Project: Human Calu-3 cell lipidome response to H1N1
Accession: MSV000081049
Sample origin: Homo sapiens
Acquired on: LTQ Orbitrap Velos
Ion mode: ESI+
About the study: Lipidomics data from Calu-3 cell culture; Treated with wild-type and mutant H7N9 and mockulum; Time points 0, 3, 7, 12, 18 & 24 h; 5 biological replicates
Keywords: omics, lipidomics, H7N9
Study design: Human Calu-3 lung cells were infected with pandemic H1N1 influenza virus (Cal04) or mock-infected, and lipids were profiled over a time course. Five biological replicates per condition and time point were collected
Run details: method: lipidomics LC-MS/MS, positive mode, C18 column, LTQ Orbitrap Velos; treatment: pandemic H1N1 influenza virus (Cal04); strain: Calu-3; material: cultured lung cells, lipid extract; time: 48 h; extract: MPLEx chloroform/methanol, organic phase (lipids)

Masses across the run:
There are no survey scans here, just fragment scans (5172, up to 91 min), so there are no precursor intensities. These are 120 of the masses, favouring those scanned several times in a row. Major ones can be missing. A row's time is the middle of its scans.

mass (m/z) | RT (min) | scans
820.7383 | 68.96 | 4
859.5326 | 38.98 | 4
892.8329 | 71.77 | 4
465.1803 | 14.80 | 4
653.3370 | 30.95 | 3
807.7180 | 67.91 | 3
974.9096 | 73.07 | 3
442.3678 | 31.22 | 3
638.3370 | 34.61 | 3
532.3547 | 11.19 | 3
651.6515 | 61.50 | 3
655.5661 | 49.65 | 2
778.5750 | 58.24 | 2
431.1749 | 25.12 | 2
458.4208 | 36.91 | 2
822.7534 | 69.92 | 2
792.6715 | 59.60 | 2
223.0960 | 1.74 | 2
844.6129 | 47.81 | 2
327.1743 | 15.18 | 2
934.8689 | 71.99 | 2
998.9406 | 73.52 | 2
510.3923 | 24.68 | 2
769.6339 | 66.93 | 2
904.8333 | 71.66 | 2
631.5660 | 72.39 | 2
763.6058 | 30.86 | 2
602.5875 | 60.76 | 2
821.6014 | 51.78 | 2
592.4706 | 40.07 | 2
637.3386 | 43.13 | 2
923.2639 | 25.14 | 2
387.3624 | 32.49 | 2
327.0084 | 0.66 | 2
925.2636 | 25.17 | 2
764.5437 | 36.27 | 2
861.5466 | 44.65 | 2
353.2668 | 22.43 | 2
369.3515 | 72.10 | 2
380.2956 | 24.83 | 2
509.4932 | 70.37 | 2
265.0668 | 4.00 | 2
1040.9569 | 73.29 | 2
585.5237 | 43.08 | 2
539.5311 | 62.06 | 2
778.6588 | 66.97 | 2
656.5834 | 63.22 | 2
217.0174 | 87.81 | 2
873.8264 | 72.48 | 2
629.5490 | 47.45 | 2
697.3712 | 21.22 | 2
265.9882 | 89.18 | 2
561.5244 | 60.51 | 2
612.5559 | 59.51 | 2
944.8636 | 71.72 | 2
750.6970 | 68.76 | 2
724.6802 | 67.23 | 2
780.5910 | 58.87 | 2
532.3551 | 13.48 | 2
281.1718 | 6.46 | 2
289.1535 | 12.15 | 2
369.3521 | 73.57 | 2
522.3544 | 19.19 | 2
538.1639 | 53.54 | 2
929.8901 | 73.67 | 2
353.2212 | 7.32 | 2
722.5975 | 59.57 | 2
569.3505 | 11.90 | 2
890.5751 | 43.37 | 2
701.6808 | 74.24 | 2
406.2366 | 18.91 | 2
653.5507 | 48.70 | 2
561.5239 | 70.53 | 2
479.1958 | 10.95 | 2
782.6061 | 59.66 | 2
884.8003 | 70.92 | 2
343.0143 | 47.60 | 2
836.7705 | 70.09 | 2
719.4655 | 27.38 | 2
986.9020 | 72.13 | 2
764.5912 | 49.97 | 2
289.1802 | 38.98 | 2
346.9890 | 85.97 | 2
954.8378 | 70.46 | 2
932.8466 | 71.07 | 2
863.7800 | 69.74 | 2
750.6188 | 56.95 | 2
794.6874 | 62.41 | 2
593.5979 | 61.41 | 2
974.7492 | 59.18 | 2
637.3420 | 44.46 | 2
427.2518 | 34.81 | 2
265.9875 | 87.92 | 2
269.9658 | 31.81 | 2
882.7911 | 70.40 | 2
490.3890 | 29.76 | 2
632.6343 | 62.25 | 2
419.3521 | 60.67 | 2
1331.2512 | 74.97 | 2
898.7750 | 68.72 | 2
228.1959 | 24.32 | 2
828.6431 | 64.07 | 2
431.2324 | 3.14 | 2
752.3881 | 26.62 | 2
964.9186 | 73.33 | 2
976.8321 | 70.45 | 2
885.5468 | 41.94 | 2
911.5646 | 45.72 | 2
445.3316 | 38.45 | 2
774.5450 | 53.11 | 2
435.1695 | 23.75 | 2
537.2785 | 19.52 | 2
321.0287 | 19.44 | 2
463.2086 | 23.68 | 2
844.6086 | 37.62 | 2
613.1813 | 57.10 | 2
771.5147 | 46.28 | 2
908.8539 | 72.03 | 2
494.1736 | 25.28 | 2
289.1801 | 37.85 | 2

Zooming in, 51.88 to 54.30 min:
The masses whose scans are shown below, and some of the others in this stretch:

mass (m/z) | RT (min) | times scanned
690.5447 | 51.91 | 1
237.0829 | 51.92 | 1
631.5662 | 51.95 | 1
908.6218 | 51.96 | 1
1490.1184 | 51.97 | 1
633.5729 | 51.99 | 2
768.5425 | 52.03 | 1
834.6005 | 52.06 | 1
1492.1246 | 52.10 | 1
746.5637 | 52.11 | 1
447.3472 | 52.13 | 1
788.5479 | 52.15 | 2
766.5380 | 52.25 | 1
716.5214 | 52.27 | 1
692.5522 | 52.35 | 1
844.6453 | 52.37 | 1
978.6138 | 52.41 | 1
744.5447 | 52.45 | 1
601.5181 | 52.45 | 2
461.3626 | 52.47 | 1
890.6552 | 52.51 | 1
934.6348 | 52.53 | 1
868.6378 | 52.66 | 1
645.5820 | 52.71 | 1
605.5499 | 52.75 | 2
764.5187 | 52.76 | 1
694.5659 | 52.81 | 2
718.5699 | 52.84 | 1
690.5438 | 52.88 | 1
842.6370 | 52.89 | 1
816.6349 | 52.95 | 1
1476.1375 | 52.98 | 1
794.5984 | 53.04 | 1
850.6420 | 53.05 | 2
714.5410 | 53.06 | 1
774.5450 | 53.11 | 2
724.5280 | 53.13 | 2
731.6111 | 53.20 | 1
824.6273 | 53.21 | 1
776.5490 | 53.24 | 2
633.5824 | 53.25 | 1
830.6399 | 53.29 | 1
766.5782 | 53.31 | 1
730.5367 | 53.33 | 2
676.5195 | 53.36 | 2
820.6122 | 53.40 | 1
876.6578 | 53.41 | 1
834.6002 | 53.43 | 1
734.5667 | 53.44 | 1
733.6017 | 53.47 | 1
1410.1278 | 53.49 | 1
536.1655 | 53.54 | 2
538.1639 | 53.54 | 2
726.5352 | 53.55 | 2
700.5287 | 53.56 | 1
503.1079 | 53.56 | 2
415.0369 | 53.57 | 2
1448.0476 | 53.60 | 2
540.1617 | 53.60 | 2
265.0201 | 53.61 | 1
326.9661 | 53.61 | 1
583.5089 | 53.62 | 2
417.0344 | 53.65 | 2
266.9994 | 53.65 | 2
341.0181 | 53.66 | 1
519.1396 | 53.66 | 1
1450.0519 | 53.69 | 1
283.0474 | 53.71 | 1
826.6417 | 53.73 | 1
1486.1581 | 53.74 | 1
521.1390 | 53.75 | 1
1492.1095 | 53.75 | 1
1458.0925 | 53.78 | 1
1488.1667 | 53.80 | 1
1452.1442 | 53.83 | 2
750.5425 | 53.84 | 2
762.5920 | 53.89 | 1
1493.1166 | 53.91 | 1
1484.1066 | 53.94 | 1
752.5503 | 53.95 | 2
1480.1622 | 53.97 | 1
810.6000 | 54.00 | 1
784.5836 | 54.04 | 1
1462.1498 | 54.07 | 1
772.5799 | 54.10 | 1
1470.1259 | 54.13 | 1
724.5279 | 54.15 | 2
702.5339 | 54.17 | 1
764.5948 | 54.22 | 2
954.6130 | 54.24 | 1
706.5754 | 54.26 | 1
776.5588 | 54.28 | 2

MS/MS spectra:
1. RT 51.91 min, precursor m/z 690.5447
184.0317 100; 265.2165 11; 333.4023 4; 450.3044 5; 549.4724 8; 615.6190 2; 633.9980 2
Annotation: Tentative composition C38H77NO7P+. This scan alone may not settle the call.
Peaks:
- 265.2165 C17H29O2+

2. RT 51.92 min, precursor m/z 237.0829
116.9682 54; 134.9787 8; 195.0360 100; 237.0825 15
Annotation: Likely inorganic or metal-containing ion.

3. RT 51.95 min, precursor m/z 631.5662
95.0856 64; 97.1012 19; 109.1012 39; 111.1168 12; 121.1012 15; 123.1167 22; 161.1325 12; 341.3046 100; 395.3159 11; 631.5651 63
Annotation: Ion C41H75O4+, likely [M+H-H2O]+ of C41H76O5; structure open. Likely class: Glycerolipids.
Peaks:
- 631.5651 precursor
- 395.3159 C24H43O4+
- 341.3046 C21H41O3+
- 161.1325 C12H17+
- 123.1167 C9H15+
- 121.1012 C9H13+
- 111.1168 C8H15+
- 109.1012 C8H13+
- 97.1012 C7H13+
- 95.0856 C7H11+

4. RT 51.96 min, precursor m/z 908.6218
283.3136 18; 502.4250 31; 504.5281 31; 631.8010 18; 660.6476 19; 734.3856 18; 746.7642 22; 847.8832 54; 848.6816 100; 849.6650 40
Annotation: Tentative composition C47H91NO13P+. Another ion of the same compound would help confirm this. Much of the strong signal is not assigned to this ion.

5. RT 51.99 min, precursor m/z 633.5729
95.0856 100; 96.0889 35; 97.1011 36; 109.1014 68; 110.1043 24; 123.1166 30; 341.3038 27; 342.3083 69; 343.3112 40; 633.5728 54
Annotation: Tentative composition C41H75O4+.

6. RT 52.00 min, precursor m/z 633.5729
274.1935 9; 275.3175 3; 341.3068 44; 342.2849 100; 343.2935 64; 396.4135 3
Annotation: Composition C41H75O4+; not identified further. The selected precursor is its M+2 isotope peak.

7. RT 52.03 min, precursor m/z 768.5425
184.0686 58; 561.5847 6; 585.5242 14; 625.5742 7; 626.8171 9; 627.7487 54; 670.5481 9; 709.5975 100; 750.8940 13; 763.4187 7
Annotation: Tentative composition C43H77NO8P+. The selected precursor is its M+2 isotope peak.

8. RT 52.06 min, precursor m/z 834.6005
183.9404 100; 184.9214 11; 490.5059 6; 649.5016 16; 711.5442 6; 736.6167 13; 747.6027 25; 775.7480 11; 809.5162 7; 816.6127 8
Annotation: Tentative composition C48H85NO8P+.
Peaks:
- 747.6027 C46H84O5P+
- 736.6167 C45H85O5P+•

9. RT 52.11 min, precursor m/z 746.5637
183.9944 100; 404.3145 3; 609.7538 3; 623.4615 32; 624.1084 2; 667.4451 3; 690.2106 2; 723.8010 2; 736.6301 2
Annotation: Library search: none. Ranked ion formulas (unconfirmed): C48H77NO3P+ 0.09.

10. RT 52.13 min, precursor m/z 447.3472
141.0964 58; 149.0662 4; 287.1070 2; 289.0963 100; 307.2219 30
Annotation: Tentative composition C28H47O4+. Much of the strong signal is not assigned to this ion.

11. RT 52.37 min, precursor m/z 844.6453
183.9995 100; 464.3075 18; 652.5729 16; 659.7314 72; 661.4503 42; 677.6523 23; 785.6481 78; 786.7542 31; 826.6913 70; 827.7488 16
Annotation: Tentative composition C47H91NO9P+. This scan alone may not settle the call.

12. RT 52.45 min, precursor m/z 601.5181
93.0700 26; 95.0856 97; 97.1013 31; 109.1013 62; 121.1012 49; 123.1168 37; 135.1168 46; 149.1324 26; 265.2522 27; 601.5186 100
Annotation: Ion C39H69O4+, likely [M+H-H2O]+ of C39H70O5; structure open.
Peaks:
- 601.5186 precursor
- 265.2522 C18H33O+
- 149.1324 C11H17+
- 135.1168 C10H15+
- 123.1168 C9H15+
- 121.1012 C9H13+
- 109.1013 C8H13+
- 97.1013 C7H13+
- 95.0856 C7H11+
- 93.0700 C7H9+

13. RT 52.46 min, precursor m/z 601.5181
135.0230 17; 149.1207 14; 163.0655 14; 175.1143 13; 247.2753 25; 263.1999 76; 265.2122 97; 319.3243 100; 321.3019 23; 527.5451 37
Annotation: Tentative composition C39H69O4+. This scan alone may not settle the call.

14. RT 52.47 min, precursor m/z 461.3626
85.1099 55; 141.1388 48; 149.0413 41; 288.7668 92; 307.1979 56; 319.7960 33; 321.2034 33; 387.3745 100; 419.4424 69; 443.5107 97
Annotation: Tentative composition C29H49O4+. This scan alone may not settle the call.

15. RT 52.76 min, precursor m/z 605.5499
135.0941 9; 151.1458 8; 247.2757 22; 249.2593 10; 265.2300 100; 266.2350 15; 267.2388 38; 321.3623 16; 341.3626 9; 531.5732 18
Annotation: Composition C39H73O4+; not identified further. This scan alone may not settle the call.

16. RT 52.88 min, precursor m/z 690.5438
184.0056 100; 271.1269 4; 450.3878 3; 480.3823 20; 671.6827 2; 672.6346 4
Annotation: Tentative composition C38H77NO7P+. This scan alone may not settle the call.

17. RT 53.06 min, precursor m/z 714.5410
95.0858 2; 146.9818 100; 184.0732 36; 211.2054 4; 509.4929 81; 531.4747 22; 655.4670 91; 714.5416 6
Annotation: Probably PC O-30:0, C38H78NO7P, as [M+Na]+.
Peaks:
- 714.5416 precursor
- 655.4670 C35H69NaO7P+
- 509.4929 C33H65O3+
- 211.2054 C14H27O+
- 146.9818 C2H5NaO4P+

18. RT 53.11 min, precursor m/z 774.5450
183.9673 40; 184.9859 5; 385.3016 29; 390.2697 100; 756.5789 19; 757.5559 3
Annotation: Composition C45H77NO7P+; not identified further. Likely class: Glycerophospholipids. This scan alone may not settle the call.

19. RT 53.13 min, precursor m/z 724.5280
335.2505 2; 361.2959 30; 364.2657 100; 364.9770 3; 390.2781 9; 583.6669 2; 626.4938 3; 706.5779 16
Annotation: Composition C41H75NO7P+; not identified further. This scan alone may not settle the call.

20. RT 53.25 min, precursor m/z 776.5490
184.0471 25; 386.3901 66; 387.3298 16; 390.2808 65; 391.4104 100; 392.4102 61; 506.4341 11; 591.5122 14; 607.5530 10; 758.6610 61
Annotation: Tentative composition C45H77NO7P+. The selected precursor is its M+2 isotope peak.

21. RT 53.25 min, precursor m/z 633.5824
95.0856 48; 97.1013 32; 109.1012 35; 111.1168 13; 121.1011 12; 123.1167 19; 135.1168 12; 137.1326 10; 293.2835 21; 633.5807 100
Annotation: Tentative composition C41H77O4+.
Peaks:
- 633.5807 precursor
- 293.2835 C20H37O+
- 137.1326 C10H17+
- 135.1168 C10H15+
- 123.1167 C9H15+
- 121.1011 C9H13+
- 111.1168 C8H15+
- 109.1012 C8H13+
- 97.1013 C7H13+
- 95.0856 C7H11+

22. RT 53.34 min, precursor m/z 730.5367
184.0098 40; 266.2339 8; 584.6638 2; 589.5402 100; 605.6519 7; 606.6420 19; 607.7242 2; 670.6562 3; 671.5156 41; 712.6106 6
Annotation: Composition C40H77NO8P+; not identified further. This scan alone may not settle the call.

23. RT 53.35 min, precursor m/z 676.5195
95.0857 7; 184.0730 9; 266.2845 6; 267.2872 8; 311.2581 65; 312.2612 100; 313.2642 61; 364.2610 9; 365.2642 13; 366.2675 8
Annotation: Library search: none. No formula scored well. Low-mass fragments fit 95.0857 C7H11+.

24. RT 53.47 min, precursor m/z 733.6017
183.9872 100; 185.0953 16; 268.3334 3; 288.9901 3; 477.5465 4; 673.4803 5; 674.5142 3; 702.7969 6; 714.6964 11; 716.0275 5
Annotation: Tentative composition C41H84N2O6P+. The selected precursor is its M+2 isotope peak.

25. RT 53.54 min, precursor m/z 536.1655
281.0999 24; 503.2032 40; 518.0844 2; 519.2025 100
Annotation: Likely siloxane background ion. This scan alone may not settle the call.

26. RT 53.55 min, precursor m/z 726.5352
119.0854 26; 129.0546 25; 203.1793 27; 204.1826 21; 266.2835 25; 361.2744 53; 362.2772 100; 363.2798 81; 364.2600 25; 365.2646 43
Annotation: Tentative composition C41H75NO7P+. The selected precursor is its M+2 isotope peak.

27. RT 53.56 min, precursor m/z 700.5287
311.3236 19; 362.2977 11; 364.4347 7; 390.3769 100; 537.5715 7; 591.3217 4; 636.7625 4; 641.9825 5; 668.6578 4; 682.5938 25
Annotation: Tentative composition C39H75NO7P+. This scan alone may not settle the call.

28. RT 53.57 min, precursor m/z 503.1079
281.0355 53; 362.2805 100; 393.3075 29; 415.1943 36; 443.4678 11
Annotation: Likely siloxane background ion. This scan alone may not settle the call.

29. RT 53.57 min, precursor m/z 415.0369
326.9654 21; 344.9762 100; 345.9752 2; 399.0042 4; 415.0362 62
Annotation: Likely inorganic or metal-containing ion.

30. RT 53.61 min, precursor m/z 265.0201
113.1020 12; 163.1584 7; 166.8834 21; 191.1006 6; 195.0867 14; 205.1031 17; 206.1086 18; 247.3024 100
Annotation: Likely inorganic or metal-containing ion. This scan alone may not settle the call.

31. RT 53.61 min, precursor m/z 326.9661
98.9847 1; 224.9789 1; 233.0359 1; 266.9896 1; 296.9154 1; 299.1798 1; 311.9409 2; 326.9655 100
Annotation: Likely inorganic or metal-containing ion.

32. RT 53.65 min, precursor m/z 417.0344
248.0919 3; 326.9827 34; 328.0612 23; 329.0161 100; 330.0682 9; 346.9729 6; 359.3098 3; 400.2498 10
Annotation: Likely inorganic or metal-containing ion. This scan alone may not settle the call.

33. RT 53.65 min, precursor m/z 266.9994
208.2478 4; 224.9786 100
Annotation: Likely inorganic or metal-containing ion. This scan alone may not settle the call.

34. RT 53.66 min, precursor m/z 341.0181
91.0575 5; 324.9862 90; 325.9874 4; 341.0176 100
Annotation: Likely inorganic or metal-containing ion.

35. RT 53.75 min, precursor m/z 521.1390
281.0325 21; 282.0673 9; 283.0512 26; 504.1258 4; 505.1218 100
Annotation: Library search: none. Ranked ion formulas (unconfirmed): C23H25N2O12+ 0.11.

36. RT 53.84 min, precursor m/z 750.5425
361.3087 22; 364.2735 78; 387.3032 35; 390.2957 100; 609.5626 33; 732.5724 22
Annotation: Composition C43H77NO7P+; not identified further. Likely class: Glycerophospholipids.
Peaks:
- 609.5626 C42H73O2+
- 361.3087 C24H41O2+

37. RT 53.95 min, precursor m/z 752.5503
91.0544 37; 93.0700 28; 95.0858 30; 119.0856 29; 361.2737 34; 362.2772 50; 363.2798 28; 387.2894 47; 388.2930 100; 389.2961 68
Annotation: Tentative composition C43H77NO7P+. The selected precursor is its M+2 isotope peak.

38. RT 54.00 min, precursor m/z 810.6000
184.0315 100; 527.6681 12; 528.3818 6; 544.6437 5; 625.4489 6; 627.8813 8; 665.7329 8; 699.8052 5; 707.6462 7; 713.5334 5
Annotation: A weak lead: PC 38:4, C46H84NO8P, [M+H]+.
Peaks:
- 528.3818 C29H55NO5P+

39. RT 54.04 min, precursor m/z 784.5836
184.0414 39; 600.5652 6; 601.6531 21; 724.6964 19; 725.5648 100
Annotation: Tentative composition C44H83NO8P+.

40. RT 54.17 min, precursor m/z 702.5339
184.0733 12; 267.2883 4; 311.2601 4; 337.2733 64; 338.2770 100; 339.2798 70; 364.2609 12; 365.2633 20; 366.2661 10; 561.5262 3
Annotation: Tentative composition C39H75NO7P+. The selected precursor is its M+2 isotope peak.

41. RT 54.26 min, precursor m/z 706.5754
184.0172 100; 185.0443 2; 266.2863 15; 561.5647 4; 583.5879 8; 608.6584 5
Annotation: Tentative composition C39H81NO7P+. This scan alone may not settle the call.

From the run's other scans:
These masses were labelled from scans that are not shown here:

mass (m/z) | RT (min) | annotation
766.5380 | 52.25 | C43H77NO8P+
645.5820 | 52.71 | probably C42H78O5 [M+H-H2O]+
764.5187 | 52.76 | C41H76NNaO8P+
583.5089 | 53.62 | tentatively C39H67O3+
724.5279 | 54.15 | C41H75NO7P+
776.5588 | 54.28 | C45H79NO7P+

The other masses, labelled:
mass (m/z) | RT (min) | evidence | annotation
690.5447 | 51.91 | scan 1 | tentatively C38H77NO7P+
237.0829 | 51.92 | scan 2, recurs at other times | probably an inorganic or metal-containing ion (perhaps background, or a peak's tail)
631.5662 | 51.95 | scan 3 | probably C41H76O5 [M+H-H2O]+
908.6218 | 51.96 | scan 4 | tentatively C47H91NO13P+ (the spectrum may be mixed)
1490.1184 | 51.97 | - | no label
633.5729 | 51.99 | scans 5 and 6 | perhaps an isotope peak of C41H75O4+
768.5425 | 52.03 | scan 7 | perhaps an isotope peak of C43H77NO8P+
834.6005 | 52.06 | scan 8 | tentatively C48H85NO8P+
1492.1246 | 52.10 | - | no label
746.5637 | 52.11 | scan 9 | no label
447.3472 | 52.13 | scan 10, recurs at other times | tentatively C28H47O4+ (the spectrum may be mixed) (perhaps background, or a peak's tail)
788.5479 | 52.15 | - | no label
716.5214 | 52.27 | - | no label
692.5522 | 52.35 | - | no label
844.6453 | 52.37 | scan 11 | tentatively C47H91NO9P+
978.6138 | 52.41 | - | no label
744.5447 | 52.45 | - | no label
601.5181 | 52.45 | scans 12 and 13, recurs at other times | probably C39H70O5 [M+H-H2O]+ (perhaps background, or a peak's tail)
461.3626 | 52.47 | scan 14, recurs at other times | tentatively C29H49O4+ (perhaps background, or a peak's tail)
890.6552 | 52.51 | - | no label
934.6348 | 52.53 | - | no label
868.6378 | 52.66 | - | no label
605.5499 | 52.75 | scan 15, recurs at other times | probably C39H73O4+ (perhaps background, or a peak's tail)
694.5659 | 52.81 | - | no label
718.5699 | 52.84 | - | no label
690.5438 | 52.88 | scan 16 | tentatively C38H77NO7P+
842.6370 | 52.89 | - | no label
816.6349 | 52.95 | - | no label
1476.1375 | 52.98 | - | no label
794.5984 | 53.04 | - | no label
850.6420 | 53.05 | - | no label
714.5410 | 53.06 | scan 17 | likely PC O-30:0, C38H78NO7P [M+Na]+
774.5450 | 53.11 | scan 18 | probably C45H77NO7P+
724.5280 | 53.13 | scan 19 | probably C41H75NO7P+
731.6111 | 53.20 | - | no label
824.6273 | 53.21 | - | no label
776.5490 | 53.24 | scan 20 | perhaps an isotope peak of C45H77NO7P+
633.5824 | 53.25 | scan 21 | tentatively C41H77O4+
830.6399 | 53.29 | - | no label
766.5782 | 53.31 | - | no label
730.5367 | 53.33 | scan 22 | probably C40H77NO8P+
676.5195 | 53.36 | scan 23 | no label
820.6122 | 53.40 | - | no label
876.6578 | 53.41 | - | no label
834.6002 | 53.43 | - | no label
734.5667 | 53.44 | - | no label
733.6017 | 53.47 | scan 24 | perhaps an isotope peak of C41H84N2O6P+
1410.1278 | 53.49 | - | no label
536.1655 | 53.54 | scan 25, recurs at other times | probably a siloxane background ion (perhaps background, or a peak's tail)
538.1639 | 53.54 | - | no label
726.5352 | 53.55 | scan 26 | perhaps an isotope peak of C41H75NO7P+
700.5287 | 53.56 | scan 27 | tentatively C39H75NO7P+
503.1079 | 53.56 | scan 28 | probably a siloxane background ion
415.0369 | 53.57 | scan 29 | probably an inorganic or metal-containing ion
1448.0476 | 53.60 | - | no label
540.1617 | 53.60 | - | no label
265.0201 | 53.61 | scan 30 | probably an inorganic or metal-containing ion
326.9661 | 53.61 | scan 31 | probably an inorganic or metal-containing ion
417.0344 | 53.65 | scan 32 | probably an inorganic or metal-containing ion
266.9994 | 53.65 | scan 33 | probably an inorganic or metal-containing ion
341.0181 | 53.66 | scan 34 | probably an inorganic or metal-containing ion
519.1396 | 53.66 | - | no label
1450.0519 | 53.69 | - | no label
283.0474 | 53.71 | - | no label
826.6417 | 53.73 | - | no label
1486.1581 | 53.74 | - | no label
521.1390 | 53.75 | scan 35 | no label
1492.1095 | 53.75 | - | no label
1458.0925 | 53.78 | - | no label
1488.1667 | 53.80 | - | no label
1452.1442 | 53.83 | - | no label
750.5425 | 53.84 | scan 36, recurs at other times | C43H77NO7P+ (perhaps background, or a peak's tail)
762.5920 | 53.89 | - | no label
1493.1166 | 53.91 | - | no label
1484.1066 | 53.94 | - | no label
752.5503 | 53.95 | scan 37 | perhaps an isotope peak of C43H77NO7P+
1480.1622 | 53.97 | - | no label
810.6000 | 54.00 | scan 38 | tentatively PC 38:4, C46H84NO8P [M+H]+
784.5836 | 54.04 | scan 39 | tentatively C44H83NO8P+
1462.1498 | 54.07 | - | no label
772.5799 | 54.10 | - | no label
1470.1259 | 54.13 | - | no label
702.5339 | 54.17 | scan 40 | perhaps an isotope peak of C39H75NO7P+
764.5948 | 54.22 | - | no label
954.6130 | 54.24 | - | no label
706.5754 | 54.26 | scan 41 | tentatively C39H81NO7P+